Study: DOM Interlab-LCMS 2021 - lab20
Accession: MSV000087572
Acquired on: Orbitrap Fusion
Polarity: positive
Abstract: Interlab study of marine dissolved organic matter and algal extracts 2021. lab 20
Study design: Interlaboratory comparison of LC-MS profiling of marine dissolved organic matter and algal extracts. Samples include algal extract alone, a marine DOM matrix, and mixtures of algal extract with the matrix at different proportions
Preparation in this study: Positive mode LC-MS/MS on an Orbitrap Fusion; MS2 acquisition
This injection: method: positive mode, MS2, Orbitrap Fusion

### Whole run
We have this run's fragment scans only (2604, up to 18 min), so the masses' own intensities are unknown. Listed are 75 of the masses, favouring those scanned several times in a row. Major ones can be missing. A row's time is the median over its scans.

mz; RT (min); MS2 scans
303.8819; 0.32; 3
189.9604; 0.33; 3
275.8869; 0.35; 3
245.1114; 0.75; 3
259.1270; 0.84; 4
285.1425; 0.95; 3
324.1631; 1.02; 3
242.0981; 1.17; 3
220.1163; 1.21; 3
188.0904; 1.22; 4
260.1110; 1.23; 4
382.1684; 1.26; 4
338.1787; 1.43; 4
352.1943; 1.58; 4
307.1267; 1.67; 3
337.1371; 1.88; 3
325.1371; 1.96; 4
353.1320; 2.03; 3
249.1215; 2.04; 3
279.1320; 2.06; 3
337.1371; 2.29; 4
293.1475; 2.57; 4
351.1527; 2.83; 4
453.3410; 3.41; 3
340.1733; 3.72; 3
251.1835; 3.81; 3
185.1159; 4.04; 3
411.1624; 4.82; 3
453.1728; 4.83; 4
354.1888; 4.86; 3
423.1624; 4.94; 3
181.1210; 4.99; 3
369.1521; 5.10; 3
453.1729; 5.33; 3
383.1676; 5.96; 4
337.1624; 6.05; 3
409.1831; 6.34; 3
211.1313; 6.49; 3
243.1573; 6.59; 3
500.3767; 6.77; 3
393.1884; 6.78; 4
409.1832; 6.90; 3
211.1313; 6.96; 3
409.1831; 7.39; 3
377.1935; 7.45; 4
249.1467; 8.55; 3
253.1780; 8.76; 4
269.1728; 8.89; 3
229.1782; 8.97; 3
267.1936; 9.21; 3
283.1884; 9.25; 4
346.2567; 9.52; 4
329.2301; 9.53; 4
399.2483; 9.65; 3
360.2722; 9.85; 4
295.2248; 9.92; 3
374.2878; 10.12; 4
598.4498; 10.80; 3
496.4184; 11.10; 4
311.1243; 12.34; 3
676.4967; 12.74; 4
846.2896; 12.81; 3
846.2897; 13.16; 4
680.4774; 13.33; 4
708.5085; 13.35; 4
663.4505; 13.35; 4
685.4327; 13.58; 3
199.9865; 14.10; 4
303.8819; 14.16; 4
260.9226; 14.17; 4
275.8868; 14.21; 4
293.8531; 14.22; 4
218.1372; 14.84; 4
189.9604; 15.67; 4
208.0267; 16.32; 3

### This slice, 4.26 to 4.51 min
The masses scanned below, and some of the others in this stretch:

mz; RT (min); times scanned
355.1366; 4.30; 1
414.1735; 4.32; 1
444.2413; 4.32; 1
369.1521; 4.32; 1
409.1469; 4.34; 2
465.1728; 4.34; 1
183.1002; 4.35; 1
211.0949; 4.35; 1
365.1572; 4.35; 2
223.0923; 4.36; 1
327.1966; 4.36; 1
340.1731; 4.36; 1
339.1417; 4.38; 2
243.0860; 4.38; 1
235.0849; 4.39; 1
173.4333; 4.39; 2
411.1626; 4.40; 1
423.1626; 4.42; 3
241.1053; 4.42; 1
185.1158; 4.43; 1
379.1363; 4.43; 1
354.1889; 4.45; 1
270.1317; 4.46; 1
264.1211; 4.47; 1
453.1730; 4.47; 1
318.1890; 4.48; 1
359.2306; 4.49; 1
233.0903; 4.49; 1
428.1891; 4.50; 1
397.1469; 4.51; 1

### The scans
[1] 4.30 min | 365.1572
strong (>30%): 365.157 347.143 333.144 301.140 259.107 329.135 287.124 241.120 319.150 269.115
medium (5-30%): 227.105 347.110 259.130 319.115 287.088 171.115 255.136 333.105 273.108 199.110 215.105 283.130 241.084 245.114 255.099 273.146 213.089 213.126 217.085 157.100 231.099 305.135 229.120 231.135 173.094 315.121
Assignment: Ion C19H25O7+, likely [M+H]+ of C19H24O7; structure open.
Fragment ions:
- m/z 157.100 C12H13+
- m/z 171.115 C13H15+
- m/z 173.094 C12H13O+
- m/z 199.110 C14H15O+
- m/z 213.089 C14H13O2+
- m/z 213.126 C15H17O+
- m/z 215.105 C14H15O2+
- m/z 217.085 C13H13O3+
- m/z 227.105 C15H15O2+
- m/z 229.120 C15H17O2+
- m/z 231.099 C14H15O3+
- m/z 231.135 C15H19O2+
- m/z 241.120 C16H17O2+
- m/z 245.114 C15H17O3+
- m/z 255.099 C16H15O3+
- m/z 255.136 C17H19O2+
- m/z 259.130 C16H19O3+
- m/z 269.115 C17H17O3+
- m/z 273.146 C17H21O3+ (loss of C2H4O4)
- m/z 283.130 C18H19O3+
- m/z 287.088 C16H15O5+
- m/z 287.124 C17H19O4+ (loss of C2H6O3)
- m/z 301.140 C18H21O4+ (loss of CH2O2 + H2O)
- m/z 305.135 C17H21O5+ (loss of C2H4O2)
- m/z 315.121 C18H19O5+
- m/z 319.115 C17H19O6+ (loss of C2H6O)
- m/z 329.135 C19H21O5+ (loss of 2 H2O)
- m/z 365.157 precursor

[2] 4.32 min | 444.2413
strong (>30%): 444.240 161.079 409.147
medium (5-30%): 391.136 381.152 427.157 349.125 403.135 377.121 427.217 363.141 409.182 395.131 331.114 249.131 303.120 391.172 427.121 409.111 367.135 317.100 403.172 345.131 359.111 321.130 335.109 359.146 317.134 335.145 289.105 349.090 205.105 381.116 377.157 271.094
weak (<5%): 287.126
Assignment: Best ion formula, uncertain: C18H38NO11+. The call may need more than this one scan.

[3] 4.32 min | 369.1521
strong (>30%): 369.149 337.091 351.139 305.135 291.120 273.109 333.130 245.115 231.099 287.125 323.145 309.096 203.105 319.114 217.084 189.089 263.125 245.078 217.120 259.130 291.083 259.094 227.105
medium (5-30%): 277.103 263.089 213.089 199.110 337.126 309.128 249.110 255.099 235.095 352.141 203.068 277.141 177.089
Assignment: Ion C18H25O8+, likely [M+H]+ of C18H24O8; structure open.
Fragment ions:
- m/z 177.089 C11H13O2+
- m/z 189.089 C12H13O2+
- m/z 199.110 C14H15O+
- m/z 203.068 C12H11O3+
- m/z 203.105 C13H15O2+
- m/z 217.084 C13H13O3+
- m/z 217.120 C14H17O2+
- m/z 227.105 C15H15O2+
- m/z 231.099 C14H15O3+
- m/z 235.095 C13H15O4+
- m/z 245.115 C15H17O3+
- m/z 249.110 C14H17O4+
- m/z 255.099 C16H15O3+
- m/z 259.094 C15H15O4+
- m/z 259.130 C16H19O3+
- m/z 263.089 C14H15O5+
- m/z 263.125 C15H19O4+
- m/z 273.109 C16H17O4+
- m/z 277.141 C16H21O4+ (loss of C2H4O4)
- m/z 287.125 C17H19O4+
- m/z 291.083 C15H15O6+
- m/z 291.120 C16H19O5+ (loss of C2H6O3)
- m/z 305.135 C17H21O5+ (loss of CH2O2 + H2O)
- m/z 333.130 C18H21O6+ (loss of 2 H2O)
- m/z 337.126 C17H21O7+ (loss of CH4O)
- m/z 369.149 precursor

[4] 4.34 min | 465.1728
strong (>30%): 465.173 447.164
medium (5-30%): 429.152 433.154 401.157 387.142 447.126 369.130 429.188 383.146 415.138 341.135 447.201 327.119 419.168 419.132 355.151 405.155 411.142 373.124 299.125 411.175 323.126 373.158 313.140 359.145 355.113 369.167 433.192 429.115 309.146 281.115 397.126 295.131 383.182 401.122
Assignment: Ion C23H29O10+, likely [M+H]+ of C23H28O10; structure open.

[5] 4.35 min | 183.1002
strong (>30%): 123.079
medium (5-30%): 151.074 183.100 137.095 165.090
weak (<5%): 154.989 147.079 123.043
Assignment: The ion is C10H15O3+.
Fragment ions:
- m/z 123.079 C8H11O+ (loss of C2H4O2)
- m/z 137.095 C9H13O+ (loss of CH2O2)
- m/z 147.079 C10H11O+ (loss of 2 H2O)
- m/z 151.074 C9H11O2+ (loss of CH4O)
- m/z 165.090 C10H13O2+ (loss of H2O)
- m/z 183.100 precursor

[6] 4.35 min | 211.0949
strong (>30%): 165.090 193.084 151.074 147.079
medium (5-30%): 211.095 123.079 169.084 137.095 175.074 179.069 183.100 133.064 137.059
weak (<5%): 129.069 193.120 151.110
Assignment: Ion C11H15O4+, likely [M+H]+ of C11H14O4; structure open.
Fragment ions:
- m/z 123.079 C8H11O+ (loss of C3H4O3)
- m/z 129.069 C10H9+
- m/z 133.064 C9H9O+ (loss of C2H6O3)
- m/z 137.059 C8H9O2+ (loss of C3H6O2)
- m/z 137.095 C9H13O+ (loss of C2H2O3)
- m/z 147.079 C10H11O+ (loss of CH2O2 + H2O)
- m/z 151.074 C9H11O2+ (loss of C2H4O2)
- m/z 165.090 C10H13O2+ (loss of CH2O2)
- m/z 169.084 C9H13O3+ (loss of C2H2O)
- m/z 175.074 C11H11O2+ (loss of 2 H2O)
- m/z 179.069 C10H11O3+ (loss of CH4O)
- m/z 183.100 C10H15O3+ (loss of CO)
- m/z 193.084 C11H13O3+ (loss of H2O)
- m/z 211.095 precursor

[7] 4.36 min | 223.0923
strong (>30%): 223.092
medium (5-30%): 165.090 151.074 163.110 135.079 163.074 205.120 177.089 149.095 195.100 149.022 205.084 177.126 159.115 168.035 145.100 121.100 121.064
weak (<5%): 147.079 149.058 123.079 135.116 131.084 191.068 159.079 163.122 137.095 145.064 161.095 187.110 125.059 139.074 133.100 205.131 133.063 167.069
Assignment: Best ion formula, uncertain: C10H16NaO4+. This ion alone may not settle the call.
Fragment ions:
- m/z 121.064 C8H9O+
- m/z 121.100 C9H13+
- m/z 123.079 C8H11O+
- m/z 125.059 C7H9O2+ (loss of C3H7NaO2)
- m/z 131.084 C10H11+
- m/z 133.063 C9H9O+
- m/z 135.079 C9H11O+
- m/z 137.095 C9H13O+ (loss of CH3NaO3)
- m/z 139.074 C8H11O2+ (loss of C2H5NaO2)
- m/z 145.064 C10H9O+
- m/z 147.079 C10H11O+
- m/z 149.058 C9H9O2+
- m/z 149.095 C10H13O+
- m/z 151.074 C9H11O2+
- m/z 163.074 C10H11O2+
- m/z 165.090 C10H13O2+
- m/z 167.069 C9H11O3+
- m/z 223.092 precursor

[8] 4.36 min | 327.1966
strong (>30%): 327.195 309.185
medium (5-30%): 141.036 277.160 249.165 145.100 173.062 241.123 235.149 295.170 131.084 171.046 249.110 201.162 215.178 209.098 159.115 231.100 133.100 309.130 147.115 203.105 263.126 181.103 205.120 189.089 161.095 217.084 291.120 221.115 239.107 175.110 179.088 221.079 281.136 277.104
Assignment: Best ion formula, uncertain: C18H31O3S+.
Fragment ions:
- m/z 131.084 C10H11+
- m/z 133.100 C10H13+
- m/z 141.036 C7H9OS+
- m/z 145.100 C11H13+
- m/z 147.115 C11H15+
- m/z 159.115 C12H15+
- m/z 161.095 C11H13O+
- m/z 171.046 C8H11O2S+
- m/z 173.062 C8H13O2S+
- m/z 175.110 C12H15O+
- m/z 179.088 C11H15S+
- m/z 181.103 C11H17S+
- m/z 201.162 C15H21+
- m/z 205.120 C13H17O2+
- m/z 209.098 C12H17OS+
- m/z 215.178 C16H23+
- m/z 221.115 C13H17O3+
- m/z 235.149 C15H23S+ (loss of C3H8O3)
- m/z 239.107 C13H19O2S+ (loss of C5H12O)
- m/z 241.123 C13H21O2S+ (loss of C5H10O)
- m/z 249.165 C16H25S+ (loss of C2H6O3)
- m/z 277.160 C17H25OS+
- m/z 295.170 C17H27O2S+ (loss of CH4O)
- m/z 309.185 C18H29O2S+ (loss of H2O)
- m/z 327.195 precursor

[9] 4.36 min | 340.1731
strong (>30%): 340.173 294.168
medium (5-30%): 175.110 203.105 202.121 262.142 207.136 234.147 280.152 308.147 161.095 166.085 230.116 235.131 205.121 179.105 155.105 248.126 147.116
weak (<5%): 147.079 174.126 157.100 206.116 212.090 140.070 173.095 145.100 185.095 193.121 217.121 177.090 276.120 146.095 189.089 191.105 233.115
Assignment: Ion C17H26NO6+, likely [M+H]+ of C17H25NO6; structure open. Likely class: Carboxylic acids and derivatives.
Fragment ions:
- m/z 140.070 C7H10NO2+
- m/z 145.100 C11H13+
- m/z 147.079 C10H11O+
- m/z 147.116 C11H15+
- m/z 155.105 C9H15O2+
- m/z 157.100 C12H13+
- m/z 161.095 C11H13O+
- m/z 166.085 C9H12NO2+
- m/z 173.095 C12H13O+
- m/z 174.126 C12H16N+
- m/z 175.110 C12H15O+
- m/z 177.090 C11H13O2+
- m/z 179.105 C11H15O2+
- m/z 185.095 C13H13O+
- m/z 193.121 C12H17O2+
- m/z 202.121 C13H16NO+
- m/z 203.105 C13H15O2+
- m/z 205.121 C13H17O2+
- m/z 206.116 C12H16NO2+
- m/z 207.136 C13H19O2+
- m/z 212.090 C10H14NO4+
- m/z 217.121 C14H17O2+
- m/z 230.116 C14H16NO2+
- m/z 234.147 C14H20NO2+
- m/z 235.131 C14H19O3+
- m/z 248.126 C14H18NO3+ (loss of C3H8O3)
- m/z 262.142 C15H20NO3+ (loss of C2H6O3)
- m/z 280.152 C15H22NO4+ (loss of C2H4O2)
- m/z 294.168 C16H24NO4+ (loss of CH2O2)
- m/z 308.147 C16H22NO5+ (loss of CH4O)
- m/z 340.173 precursor

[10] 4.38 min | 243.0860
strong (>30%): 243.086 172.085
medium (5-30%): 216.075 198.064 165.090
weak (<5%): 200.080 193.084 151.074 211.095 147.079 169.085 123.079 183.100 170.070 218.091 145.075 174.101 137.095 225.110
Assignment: C12H10N4O2, [M+H]+: lumichrome or an isomer (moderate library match). Cc1cc2nc3nc(O)nc(O)c3nc2cc1C. (Pteridines and derivatives).
Fragment ions:
- m/z 145.075 C9H9N2+ (loss of C3H2N2O2)
- m/z 170.070 C10H8N3+ (loss of C2H3NO2)
- m/z 172.085 C10H10N3+ (loss of C2HNO2)
- m/z 198.064 C11H8N3O+ (loss of CH3NO)
- m/z 200.080 C11H10N3O+ (loss of HNCO)
- m/z 216.075 C11H10N3O2+ (loss of HCN)
- m/z 243.086 precursor

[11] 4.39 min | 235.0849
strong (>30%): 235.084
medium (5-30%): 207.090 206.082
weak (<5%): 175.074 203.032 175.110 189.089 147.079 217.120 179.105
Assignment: Ion C15H11N2O+, likely [M+H]+ of C15H10N2O; structure open.
Fragment ions:
- m/z 206.082 C14H10N2+•
- m/z 207.090 C14H11N2+ (loss of CO)
- m/z 235.084 precursor

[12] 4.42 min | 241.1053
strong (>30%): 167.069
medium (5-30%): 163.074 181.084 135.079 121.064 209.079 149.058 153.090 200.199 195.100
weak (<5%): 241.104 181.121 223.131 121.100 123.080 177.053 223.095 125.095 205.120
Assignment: The ion is C12H17O5+.
Fragment ions:
- m/z 121.064 C8H9O+
- m/z 135.079 C9H11O+
- m/z 149.058 C9H9O2+ (loss of C3H8O3)
- m/z 153.090 C9H13O2+ (loss of C3H4O3)
- m/z 163.074 C10H11O2+ (loss of C2H6O3)
- m/z 167.069 C9H11O3+ (loss of C3H6O2)
- m/z 181.084 C10H13O3+ (loss of C2H4O2)
- m/z 195.100 C11H15O3+ (loss of CH2O2)
- m/z 209.079 C11H13O4+ (loss of CH4O)
- m/z 241.104 precursor

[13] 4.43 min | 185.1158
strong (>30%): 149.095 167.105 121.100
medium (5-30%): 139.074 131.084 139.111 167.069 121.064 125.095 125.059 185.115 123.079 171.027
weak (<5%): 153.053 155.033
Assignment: The ion is C10H17O3+.
Fragment ions:
- m/z 121.064 C8H9O+
- m/z 121.100 C9H13+ (loss of CH2O2 + H2O)
- m/z 123.079 C8H11O+ (loss of C2H6O2)
- m/z 125.059 C7H9O2+ (loss of C3H8O)
- m/z 125.095 C8H13O+ (loss of C2H4O2)
- m/z 131.084 C10H11+ (loss of 3 H2O)
- m/z 139.074 C8H11O2+ (loss of C2H6O)
- m/z 139.111 C9H15O+ (loss of CH2O2)
- m/z 149.095 C10H13O+ (loss of 2 H2O)
- m/z 167.105 C10H15O2+ (loss of H2O)
- m/z 185.115 precursor

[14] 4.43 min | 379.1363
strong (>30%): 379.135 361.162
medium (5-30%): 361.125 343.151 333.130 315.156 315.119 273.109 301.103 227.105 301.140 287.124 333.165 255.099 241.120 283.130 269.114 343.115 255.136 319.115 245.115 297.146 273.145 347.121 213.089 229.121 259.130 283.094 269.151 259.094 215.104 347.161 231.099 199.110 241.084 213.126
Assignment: Best ion formula, uncertain: C19H23O8+.
Fragment ions:
- m/z 199.110 C14H15O+
- m/z 213.089 C14H13O2+
- m/z 213.126 C15H17O+
- m/z 215.104 C14H15O2+
- m/z 227.105 C15H15O2+
- m/z 229.121 C15H17O2+
- m/z 231.099 C14H15O3+
- m/z 241.084 C15H13O3+
- m/z 241.120 C16H17O2+
- m/z 245.115 C15H17O3+
- m/z 255.099 C16H15O3+
- m/z 255.136 C17H19O2+
- m/z 259.094 C15H15O4+
- m/z 259.130 C16H19O3+
- m/z 269.114 C17H17O3+
- m/z 273.109 C16H17O4+
- m/z 273.145 C17H21O3+
- m/z 283.094 C17H15O4+
- m/z 283.130 C18H19O3+ (loss of CH4O5)
- m/z 301.140 C18H21O4+ (loss of CH2O4)
- m/z 315.119 C18H19O5+ (loss of CH2O2 + H2O)
- m/z 319.115 C17H19O6+ (loss of C2H4O2)
- m/z 333.130 C18H21O6+ (loss of CH2O2)
- m/z 343.115 C19H19O6+ (loss of 2 H2O)
- m/z 361.125 C19H21O7+ (loss of H2O)
- m/z 379.135 precursor

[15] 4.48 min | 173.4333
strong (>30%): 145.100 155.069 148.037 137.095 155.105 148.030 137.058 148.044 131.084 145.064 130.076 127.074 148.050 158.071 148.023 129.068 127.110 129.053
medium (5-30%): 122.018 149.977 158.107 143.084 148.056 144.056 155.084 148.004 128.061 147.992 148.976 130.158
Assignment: Unassigned.

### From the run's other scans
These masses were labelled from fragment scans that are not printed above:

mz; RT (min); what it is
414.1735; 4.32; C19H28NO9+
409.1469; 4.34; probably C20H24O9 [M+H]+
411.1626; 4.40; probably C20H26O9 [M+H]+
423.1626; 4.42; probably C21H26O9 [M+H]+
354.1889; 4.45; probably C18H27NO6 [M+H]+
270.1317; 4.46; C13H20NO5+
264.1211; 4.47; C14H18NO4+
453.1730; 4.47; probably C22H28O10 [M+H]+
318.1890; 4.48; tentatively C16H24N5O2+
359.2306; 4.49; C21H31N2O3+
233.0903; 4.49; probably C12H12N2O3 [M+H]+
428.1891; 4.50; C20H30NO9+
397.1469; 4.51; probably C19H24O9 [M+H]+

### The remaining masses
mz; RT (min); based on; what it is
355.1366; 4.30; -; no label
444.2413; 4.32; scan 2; tentatively C18H38NO11+
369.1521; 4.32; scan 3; probably C18H24O8 [M+H]+
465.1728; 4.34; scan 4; probably C23H28O10 [M+H]+
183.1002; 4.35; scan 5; C10H15O3+
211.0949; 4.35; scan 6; probably C11H14O4 [M+H]+
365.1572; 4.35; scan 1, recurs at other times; probably C19H24O7 [M+H]+ (perhaps background, or a peak's tail)
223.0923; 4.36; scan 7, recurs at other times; tentatively C10H16NaO4+ (perhaps background, or a peak's tail)
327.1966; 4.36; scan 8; tentatively C18H31O3S+
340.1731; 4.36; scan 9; probably C17H25NO6 [M+H]+
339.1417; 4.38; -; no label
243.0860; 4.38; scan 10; tentatively lumichrome or an isomer, C12H10N4O2 [M+H]+
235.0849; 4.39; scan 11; probably C15H10N2O [M+H]+
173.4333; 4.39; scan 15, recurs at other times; no label (perhaps background, or a peak's tail)
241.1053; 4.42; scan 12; C12H17O5+
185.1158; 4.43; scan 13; C10H17O3+
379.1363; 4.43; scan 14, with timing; probably [M+H-H2O]+ of the molecule that gives 397.1469 (C19H24O9)

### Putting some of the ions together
- At 4.51 min, 2 masses probably come from one molecule, C19H24O9: 397.1469 [M+H]+ and 379.1363 [M+H-H2O]+.